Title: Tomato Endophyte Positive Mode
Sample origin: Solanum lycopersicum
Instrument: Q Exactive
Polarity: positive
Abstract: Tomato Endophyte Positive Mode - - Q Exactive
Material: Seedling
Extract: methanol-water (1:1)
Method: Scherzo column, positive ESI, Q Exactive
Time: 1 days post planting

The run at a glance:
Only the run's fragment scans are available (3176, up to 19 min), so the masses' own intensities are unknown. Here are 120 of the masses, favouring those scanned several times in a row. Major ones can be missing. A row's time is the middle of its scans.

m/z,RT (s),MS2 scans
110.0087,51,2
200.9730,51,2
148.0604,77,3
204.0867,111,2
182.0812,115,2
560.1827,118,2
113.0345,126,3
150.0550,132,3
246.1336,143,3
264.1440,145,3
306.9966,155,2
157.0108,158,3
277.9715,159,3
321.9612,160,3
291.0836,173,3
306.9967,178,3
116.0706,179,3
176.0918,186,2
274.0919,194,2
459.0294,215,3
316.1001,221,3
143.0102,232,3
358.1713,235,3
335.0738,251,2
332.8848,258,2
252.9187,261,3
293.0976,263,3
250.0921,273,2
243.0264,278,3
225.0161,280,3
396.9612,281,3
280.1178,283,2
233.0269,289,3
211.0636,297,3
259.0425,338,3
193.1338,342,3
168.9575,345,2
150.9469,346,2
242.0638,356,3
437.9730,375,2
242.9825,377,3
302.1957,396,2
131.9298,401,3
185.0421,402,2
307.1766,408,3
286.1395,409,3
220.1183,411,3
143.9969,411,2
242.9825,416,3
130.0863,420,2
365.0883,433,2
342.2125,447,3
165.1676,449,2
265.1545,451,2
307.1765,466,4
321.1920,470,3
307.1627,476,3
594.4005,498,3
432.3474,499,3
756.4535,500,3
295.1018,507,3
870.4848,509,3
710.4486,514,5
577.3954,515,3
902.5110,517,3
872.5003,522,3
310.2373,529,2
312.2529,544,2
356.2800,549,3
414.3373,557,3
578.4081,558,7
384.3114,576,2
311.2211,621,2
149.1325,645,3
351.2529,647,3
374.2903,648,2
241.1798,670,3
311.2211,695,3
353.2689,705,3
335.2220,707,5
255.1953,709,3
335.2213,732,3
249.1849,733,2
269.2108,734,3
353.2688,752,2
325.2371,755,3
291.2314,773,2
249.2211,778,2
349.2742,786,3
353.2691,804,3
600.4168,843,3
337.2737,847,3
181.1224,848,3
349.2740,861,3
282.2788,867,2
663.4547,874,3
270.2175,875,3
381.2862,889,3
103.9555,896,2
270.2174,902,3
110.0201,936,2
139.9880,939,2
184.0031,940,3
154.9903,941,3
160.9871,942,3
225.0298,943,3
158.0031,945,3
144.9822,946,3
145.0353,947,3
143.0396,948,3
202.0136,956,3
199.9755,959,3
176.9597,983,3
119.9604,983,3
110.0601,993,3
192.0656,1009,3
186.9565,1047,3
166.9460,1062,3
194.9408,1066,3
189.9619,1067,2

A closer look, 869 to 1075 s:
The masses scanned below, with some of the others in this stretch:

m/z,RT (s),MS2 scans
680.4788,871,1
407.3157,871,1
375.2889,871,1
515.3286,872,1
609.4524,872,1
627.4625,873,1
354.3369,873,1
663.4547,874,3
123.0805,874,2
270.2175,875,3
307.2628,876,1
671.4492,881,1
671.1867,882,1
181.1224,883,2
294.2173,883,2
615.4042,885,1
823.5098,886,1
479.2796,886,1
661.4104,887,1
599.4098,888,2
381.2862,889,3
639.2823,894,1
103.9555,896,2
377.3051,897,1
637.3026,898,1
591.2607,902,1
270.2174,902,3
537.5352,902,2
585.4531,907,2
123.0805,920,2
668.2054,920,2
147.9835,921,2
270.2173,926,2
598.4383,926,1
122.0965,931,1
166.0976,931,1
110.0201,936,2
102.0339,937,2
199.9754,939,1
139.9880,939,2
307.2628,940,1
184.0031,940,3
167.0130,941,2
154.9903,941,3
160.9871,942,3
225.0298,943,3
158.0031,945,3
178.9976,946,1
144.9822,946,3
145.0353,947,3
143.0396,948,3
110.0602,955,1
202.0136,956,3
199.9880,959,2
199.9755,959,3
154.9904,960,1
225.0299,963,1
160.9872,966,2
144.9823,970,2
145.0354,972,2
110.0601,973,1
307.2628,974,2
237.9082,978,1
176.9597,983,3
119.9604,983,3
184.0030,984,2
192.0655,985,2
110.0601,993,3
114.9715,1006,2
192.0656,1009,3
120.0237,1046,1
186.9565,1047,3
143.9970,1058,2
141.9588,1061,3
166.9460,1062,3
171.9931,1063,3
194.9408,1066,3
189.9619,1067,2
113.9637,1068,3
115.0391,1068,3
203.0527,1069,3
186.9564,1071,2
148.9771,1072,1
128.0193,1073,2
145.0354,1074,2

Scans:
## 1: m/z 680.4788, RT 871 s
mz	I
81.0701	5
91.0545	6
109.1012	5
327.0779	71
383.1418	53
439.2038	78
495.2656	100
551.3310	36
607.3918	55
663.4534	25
[M+NH4]+ of C42H63O4P, probably Tris(2,4-di-tert-butylphenyl)phosphate, CC(C)(C)c1ccc(OP(=O)(Oc2ccc(C(C)(C)C)cc2C(C)(C)C)Oc2ccc(C(C)(C)C)cc2C(C)(C)C)c(C(C)(C)C)c1. Class: Organic phosphoric acids and derivatives.
Chance of each structure for C42H63O4P [M+NH4]+: Tris(2,4-di-tert-butylphenyl)phosphate, CC(C)(C)c1ccc(OP(=O)(Oc2ccc(C(C)(C)C)cc2C(C)(C)C)Oc2ccc(C(C)(C)C)cc2C(C)(C)C)c(C(C)(C)C)c1 (82%) | not listed (18%)
Fragment ions: 81.0701 C6H9+ | 91.0545 C7H7+ | 109.1012 C8H13+ | 327.0779 C18H16O4P+ | 383.1418 C22H24O4P+ | 439.2038 C26H32O4P+ | 495.2656 C30H40O4P+ | 551.3310 C34H48O4P+ | 607.3918 C38H56O4P+ | 663.4534 C42H64O4P+

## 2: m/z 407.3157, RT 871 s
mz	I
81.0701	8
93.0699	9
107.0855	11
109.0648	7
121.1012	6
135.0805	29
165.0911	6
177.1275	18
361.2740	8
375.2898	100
Composition C25H43O4+; not identified further.
Fragment ions: 81.0701 C6H9+ | 93.0699 C7H9+ | 107.0855 C8H11+ | 109.0648 C7H9O+ | 121.1012 C9H13+ | 135.0805 C9H11O+ | 165.0911 C10H13O2+ | 177.1275 C12H17O+ | 361.2740 C23H37O3+ | 375.2898 C24H39O3+

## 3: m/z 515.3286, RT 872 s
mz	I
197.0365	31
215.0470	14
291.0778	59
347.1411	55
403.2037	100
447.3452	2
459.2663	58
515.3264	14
Ion C31H48O4P+, likely [M+H]+ of C31H47O4P; structure open.
Fragment ions: 197.0365 C9H10O3P+ | 215.0470 C9H12O4P+ | 291.0778 C15H16O4P+ | 347.1411 C19H24O4P+ | 403.2037 C23H32O4P+ | 459.2663 C27H40O4P+ | 515.3264 C31H48O4P+ precursor

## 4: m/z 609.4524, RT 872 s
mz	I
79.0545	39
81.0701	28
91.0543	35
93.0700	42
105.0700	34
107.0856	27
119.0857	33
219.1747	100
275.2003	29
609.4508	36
Best ion formula, uncertain: C39H61O5+.
Fragment ions: 79.0545 C6H7+ | 81.0701 C6H9+ | 91.0543 C7H7+ | 93.0700 C7H9+ | 105.0700 C8H9+ | 107.0856 C8H11+ | 119.0857 C9H11+ | 219.1747 C15H23O+ | 275.2003 C18H27O2+ | 609.4508 C39H61O5+ precursor

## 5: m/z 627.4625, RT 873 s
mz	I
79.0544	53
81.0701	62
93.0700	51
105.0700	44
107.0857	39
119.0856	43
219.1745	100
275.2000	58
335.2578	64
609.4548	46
Best ion formula, uncertain: C39H63O6+.
Fragment ions: 79.0544 C6H7+ | 81.0701 C6H9+ | 93.0700 C7H9+ | 105.0700 C8H9+ | 107.0857 C8H11+ | 119.0856 C9H11+ | 219.1745 C15H23O+ | 275.2000 C18H27O2+ | 335.2578 C21H35O3+ | 609.4548 C39H61O5+

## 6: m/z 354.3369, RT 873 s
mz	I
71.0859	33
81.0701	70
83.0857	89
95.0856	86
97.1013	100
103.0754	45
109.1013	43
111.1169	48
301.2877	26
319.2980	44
Composition C22H44NO2+; not identified further.
Fragment ions: 71.0859 C5H11+ | 81.0701 C6H9+ | 83.0857 C6H11+ | 95.0856 C7H11+ | 97.1013 C7H13+ | 103.0754 C5H11O2+ | 109.1013 C8H13+ | 111.1169 C8H15+

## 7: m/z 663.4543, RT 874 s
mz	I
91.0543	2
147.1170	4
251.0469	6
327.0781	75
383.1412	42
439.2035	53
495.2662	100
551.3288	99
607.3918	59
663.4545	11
Elutes with scan 1, and together they fit one molecule, C42H63O4P, as [M+NH4]+ there and [M+H]+ here. Going by this scan only: Neutral losses: C4H8 to 607.3918. Formula candidates: C42H64O4P+ 0.56. If right, neutral C42H63O4P, [M+H]+. Under C42H64O4P+: fragments: 607.3918 C38H56O4P+, 551.3288 C34H48O4P+, 495.2662 C30H40O4P+, 439.2035 C26H32O4P+, 383.1412 C22H24O4P+, 327.0781 C18H16O4P+, 251.0469 C12H12O4P+. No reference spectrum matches.

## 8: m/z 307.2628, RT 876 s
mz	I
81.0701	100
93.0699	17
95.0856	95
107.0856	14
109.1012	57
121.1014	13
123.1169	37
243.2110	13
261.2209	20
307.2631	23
Ion C20H35O2+, likely [M+H]+ of C20H34O2; structure open. Class: Fatty Acyls.
Fragment ions: 81.0701 C6H9+ | 93.0699 C7H9+ | 95.0856 C7H11+ | 107.0856 C8H11+ | 109.1012 C8H13+ | 121.1014 C9H13+ | 123.1169 C9H15+ | 243.2110 C18H27+ | 261.2209 C18H29O+ | 307.2631 C20H35O2+ precursor

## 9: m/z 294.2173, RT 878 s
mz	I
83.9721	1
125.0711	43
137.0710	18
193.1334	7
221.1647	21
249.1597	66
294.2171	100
Neutral losses: C2H7N to 249.1597. Formula candidates: C16H28N3O2+ 0.80. Under C16H28N3O2+: peaks explained: 249.1597 C14H21N2O2+, 221.1647 C13H21N2O+, 193.1334 C11H17N2O+, 137.0710 C7H9N2O+, 125.0711 C6H9N2O+. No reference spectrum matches.

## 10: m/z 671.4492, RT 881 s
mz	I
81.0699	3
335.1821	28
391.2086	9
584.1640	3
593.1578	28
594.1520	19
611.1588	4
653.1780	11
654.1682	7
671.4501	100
Best ion formula, uncertain: C38H64NaO8+.

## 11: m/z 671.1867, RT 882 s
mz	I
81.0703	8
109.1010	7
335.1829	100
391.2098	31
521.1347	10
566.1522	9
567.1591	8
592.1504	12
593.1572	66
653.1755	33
Neutral losses: H2O to 653.1755. Low-mass fragments fit 109.1010 C8H13+, 81.0703 C6H9+. No confident formula. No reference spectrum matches.

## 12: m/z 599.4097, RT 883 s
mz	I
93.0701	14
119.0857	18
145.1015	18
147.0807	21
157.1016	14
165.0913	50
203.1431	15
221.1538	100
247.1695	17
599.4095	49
Best ion formula, uncertain: C40H55O4+.
Fragment ions: 93.0701 C7H9+ | 119.0857 C9H11+ | 145.1015 C11H13+ | 147.0807 C10H11O+ | 157.1016 C12H13+ | 165.0913 C10H13O2+ | 203.1431 C14H19O+ | 221.1538 C14H21O2+ | 247.1695 C16H23O2+ | 599.4095 C40H55O4+ precursor

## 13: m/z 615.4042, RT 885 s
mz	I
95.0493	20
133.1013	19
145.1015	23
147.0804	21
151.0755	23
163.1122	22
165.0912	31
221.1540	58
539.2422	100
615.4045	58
Low-mass fragments fit 163.1122 C11H15O+, 145.1015 C11H13+, 133.1013 C10H13+, 95.0493 C6H7O+. No confident formula. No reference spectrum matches.

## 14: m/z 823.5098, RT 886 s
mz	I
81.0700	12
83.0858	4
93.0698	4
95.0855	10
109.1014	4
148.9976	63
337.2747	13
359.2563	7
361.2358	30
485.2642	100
Low-mass fragments fit 95.0855 C7H11+, 81.0700 C6H9+. No confident formula. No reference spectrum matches.

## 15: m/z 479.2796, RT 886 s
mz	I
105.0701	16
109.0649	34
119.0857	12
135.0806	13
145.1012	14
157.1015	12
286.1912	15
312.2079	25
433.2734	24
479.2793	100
Composition C30H39O5+; not identified further.
Fragment ions: 105.0701 C8H9+ | 109.0649 C7H9O+ | 119.0857 C9H11+ | 135.0806 C9H11O+ | 145.1012 C11H13+ | 157.1015 C12H13+ | 312.2079 C21H28O2+• | 433.2734 C29H37O3+ | 479.2793 C30H39O5+ precursor

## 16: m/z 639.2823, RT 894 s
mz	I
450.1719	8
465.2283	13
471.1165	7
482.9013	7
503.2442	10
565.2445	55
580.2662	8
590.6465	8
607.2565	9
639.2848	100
Best ion formula, uncertain: C36H39N4O7+.
Fragment ions: 450.1719 C29H24NO4+ | 565.2445 C33H33N4O5+ | 580.2662 C34H36N4O5+• | 607.2565 C35H35N4O6+ | 639.2848 C36H39N4O7+ precursor

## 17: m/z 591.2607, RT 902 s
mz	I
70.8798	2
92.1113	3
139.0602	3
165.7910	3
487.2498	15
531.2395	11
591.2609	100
Neutral losses: C2H4O2 to 531.2395. Formula candidates: C22H43N2O16+ 0.36. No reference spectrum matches.

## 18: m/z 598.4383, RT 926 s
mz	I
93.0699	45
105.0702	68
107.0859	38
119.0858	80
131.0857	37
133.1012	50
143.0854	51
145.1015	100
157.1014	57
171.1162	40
Low-mass fragments fit 171.1162 C13H15+, 157.1014 C12H13+, 145.1015 C11H13+, 143.0854 C11H11+, 133.1012 C10H13+, 131.0857 C10H11+, 119.0858 C9H11+, 107.0859 C8H11+, 105.0702 C8H9+, 93.0699 C7H9+. Formula candidates: C37H61NO3P+ 0.11. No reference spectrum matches.

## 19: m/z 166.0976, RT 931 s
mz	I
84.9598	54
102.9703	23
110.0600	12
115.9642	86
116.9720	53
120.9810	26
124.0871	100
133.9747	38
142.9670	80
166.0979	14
Best ion formula, uncertain: C8H12N3O+. This spectrum alone may not be enough to confirm it. Much of the strong signal is not assigned to this ion.

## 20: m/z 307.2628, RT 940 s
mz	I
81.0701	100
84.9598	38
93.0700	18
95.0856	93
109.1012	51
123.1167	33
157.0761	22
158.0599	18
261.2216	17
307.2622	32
Ion C20H35O2+, likely [M+H]+ of C20H34O2; structure open. Class: Fatty Acyls.
Fragment ions: 81.0701 C6H9+ | 93.0700 C7H9+ | 95.0856 C7H11+ | 109.1012 C8H13+ | 123.1167 C9H15+ | 261.2216 C18H29O+ | 307.2622 C20H35O2+ precursor

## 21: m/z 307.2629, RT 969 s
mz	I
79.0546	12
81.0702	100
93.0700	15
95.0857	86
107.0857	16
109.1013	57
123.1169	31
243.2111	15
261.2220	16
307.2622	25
Ion C20H35O2+, likely [M+H]+ of C20H34O2; structure open. Class: Fatty Acyls.
Fragment ions: 79.0546 C6H7+ | 81.0702 C6H9+ | 93.0700 C7H9+ | 95.0857 C7H11+ | 107.0857 C8H11+ | 109.1013 C8H13+ | 123.1169 C9H15+ | 243.2111 C18H27+ | 261.2220 C18H29O+ | 307.2622 C20H35O2+ precursor

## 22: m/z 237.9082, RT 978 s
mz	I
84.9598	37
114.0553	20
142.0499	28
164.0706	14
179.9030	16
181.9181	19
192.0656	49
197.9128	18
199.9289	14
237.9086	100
No confident formula. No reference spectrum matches.

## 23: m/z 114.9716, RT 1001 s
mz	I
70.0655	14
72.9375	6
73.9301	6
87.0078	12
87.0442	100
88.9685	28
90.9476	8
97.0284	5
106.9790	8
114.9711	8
Likely inorganic or metal-containing ion.

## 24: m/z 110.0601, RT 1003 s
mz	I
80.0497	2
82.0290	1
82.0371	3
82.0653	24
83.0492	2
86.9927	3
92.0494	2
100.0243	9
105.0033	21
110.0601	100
Composition C6H8NO+; not identified further.

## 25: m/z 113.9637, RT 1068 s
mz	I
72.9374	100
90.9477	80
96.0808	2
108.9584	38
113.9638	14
Reads as iron adduct ion (FeC2H4NO+).

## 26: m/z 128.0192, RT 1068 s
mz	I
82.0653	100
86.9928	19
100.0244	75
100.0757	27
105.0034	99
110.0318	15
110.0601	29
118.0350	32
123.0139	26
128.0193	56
Reads as magnesium adduct ion (MgC3H6NO3+).

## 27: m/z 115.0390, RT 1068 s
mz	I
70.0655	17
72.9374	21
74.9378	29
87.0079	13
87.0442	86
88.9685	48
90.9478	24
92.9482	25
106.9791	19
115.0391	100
Neutral losses: CO to 87.0442, C2H4 to 87.0079. Low-mass fragments fit 87.0442 C4H7O2+, 87.0079 C3H3O3+. No confident formula. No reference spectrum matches.

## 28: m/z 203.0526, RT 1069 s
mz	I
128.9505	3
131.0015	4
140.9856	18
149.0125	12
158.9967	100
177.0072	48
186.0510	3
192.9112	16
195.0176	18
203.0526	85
Best ion formula, uncertain: C12H11OS+. This spectrum alone may not be enough to confirm it. Much of the strong signal is not assigned to this ion.

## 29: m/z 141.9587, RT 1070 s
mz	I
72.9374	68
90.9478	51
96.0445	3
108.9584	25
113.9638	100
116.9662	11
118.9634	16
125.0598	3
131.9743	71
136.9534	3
Likely inorganic or metal-containing ion.

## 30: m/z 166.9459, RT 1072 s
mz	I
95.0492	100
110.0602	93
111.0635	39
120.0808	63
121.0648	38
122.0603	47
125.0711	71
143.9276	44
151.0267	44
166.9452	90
No confident formula. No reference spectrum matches.

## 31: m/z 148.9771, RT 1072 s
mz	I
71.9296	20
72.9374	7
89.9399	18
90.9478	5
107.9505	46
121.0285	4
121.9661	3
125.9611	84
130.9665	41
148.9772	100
Reads as iron adduct ion (FeC2H7NO3+).

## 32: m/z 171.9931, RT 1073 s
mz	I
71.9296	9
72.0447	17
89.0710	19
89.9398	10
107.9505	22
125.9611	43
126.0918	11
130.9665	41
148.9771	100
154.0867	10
Reads as iron adduct ion (FeC4H8N2O2+).

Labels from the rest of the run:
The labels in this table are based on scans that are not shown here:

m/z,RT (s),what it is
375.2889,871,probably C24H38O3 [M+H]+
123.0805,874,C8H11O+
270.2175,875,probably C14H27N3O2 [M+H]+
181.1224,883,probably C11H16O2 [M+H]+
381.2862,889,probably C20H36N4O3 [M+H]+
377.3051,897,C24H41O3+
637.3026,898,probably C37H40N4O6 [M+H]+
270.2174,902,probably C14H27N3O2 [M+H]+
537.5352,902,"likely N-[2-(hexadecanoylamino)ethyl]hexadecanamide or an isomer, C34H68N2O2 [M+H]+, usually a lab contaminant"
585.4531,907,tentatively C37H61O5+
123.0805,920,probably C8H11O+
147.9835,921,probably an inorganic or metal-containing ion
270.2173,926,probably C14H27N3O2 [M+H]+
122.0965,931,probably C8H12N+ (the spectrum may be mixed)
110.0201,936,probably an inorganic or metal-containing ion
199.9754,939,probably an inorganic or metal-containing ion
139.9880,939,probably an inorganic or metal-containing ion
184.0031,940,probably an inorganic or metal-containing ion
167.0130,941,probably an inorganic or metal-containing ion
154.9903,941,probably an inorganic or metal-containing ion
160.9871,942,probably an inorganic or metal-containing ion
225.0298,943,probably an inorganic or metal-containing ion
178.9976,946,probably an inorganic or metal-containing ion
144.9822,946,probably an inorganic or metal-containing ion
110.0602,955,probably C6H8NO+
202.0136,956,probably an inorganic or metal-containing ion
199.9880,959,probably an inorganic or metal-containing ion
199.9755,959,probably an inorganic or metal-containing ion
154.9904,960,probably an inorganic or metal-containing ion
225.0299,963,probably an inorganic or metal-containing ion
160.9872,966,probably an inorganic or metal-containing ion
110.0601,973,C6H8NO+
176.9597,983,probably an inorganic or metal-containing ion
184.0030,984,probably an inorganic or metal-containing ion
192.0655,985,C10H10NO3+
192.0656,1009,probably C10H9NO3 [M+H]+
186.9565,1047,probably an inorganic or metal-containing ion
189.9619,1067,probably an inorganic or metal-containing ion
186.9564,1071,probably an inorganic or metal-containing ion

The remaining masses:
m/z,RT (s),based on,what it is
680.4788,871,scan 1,"likely Tris(2,4-di-tert-butylphenyl)phosphate, C42H63O4P [M+NH4]+, usually a lab contaminant"
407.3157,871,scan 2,C25H43O4+
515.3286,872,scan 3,probably C31H47O4P [M+H]+
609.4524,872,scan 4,tentatively C39H61O5+
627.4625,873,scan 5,tentatively C39H63O6+
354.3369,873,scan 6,C22H44NO2+
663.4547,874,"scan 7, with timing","probably [M+H]+ of the molecule that gives 680.4788 (likely Tris(2,4-di-tert-butylphenyl)phosphate), usually a lab contaminant"
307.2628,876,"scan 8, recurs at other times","probably C20H34O2 [M+H]+ (perhaps background, or a peak's tail)"
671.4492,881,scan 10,tentatively C38H64NaO8+
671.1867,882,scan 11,unlabelled
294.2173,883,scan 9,unlabelled
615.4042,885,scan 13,unlabelled
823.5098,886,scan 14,unlabelled
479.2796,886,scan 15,C30H39O5+
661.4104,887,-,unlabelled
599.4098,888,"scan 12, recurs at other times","tentatively C40H55O4+ (perhaps background, or a peak's tail)"
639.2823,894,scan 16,tentatively C36H39N4O7+
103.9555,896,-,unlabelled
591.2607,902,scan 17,unlabelled
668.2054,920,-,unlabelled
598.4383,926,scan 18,unlabelled
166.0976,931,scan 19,tentatively C8H12N3O+ (the spectrum may be mixed)
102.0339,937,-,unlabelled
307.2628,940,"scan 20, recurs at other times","probably C20H34O2 [M+H]+ (perhaps background, or a peak's tail)"
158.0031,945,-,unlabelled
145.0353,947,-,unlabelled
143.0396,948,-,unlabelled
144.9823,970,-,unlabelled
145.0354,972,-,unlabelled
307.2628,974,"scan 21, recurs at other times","probably C20H34O2 [M+H]+ (perhaps background, or a peak's tail)"
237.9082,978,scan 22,unlabelled
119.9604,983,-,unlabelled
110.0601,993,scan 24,probably C6H8NO+
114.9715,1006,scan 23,probably an inorganic or metal-containing ion
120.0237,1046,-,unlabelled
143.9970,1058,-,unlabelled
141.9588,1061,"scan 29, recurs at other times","probably an inorganic or metal-containing ion (perhaps background, or a peak's tail)"
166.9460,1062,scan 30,unlabelled
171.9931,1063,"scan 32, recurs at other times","probably an iron adduct ion (perhaps background, or a peak's tail)"
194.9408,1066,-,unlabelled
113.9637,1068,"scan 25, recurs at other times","probably an iron adduct ion (perhaps background, or a peak's tail)"
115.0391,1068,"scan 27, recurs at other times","unlabelled (perhaps background, or a peak's tail)"
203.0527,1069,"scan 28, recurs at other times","tentatively C12H11OS+ (the spectrum may be mixed) (perhaps background, or a peak's tail)"
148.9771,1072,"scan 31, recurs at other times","probably an iron adduct ion (perhaps background, or a peak's tail)"
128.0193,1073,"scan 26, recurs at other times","probably a magnesium adduct ion (perhaps background, or a peak's tail)"
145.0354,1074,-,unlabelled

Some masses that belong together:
- At 871 s, 2 masses probably come from one molecule, likely Tris(2,4-di-tert-butylphenyl)phosphate (C42H63O4P), usually a lab contaminant: 680.4788 [M+NH4]+ and 663.4547 [M+H]+.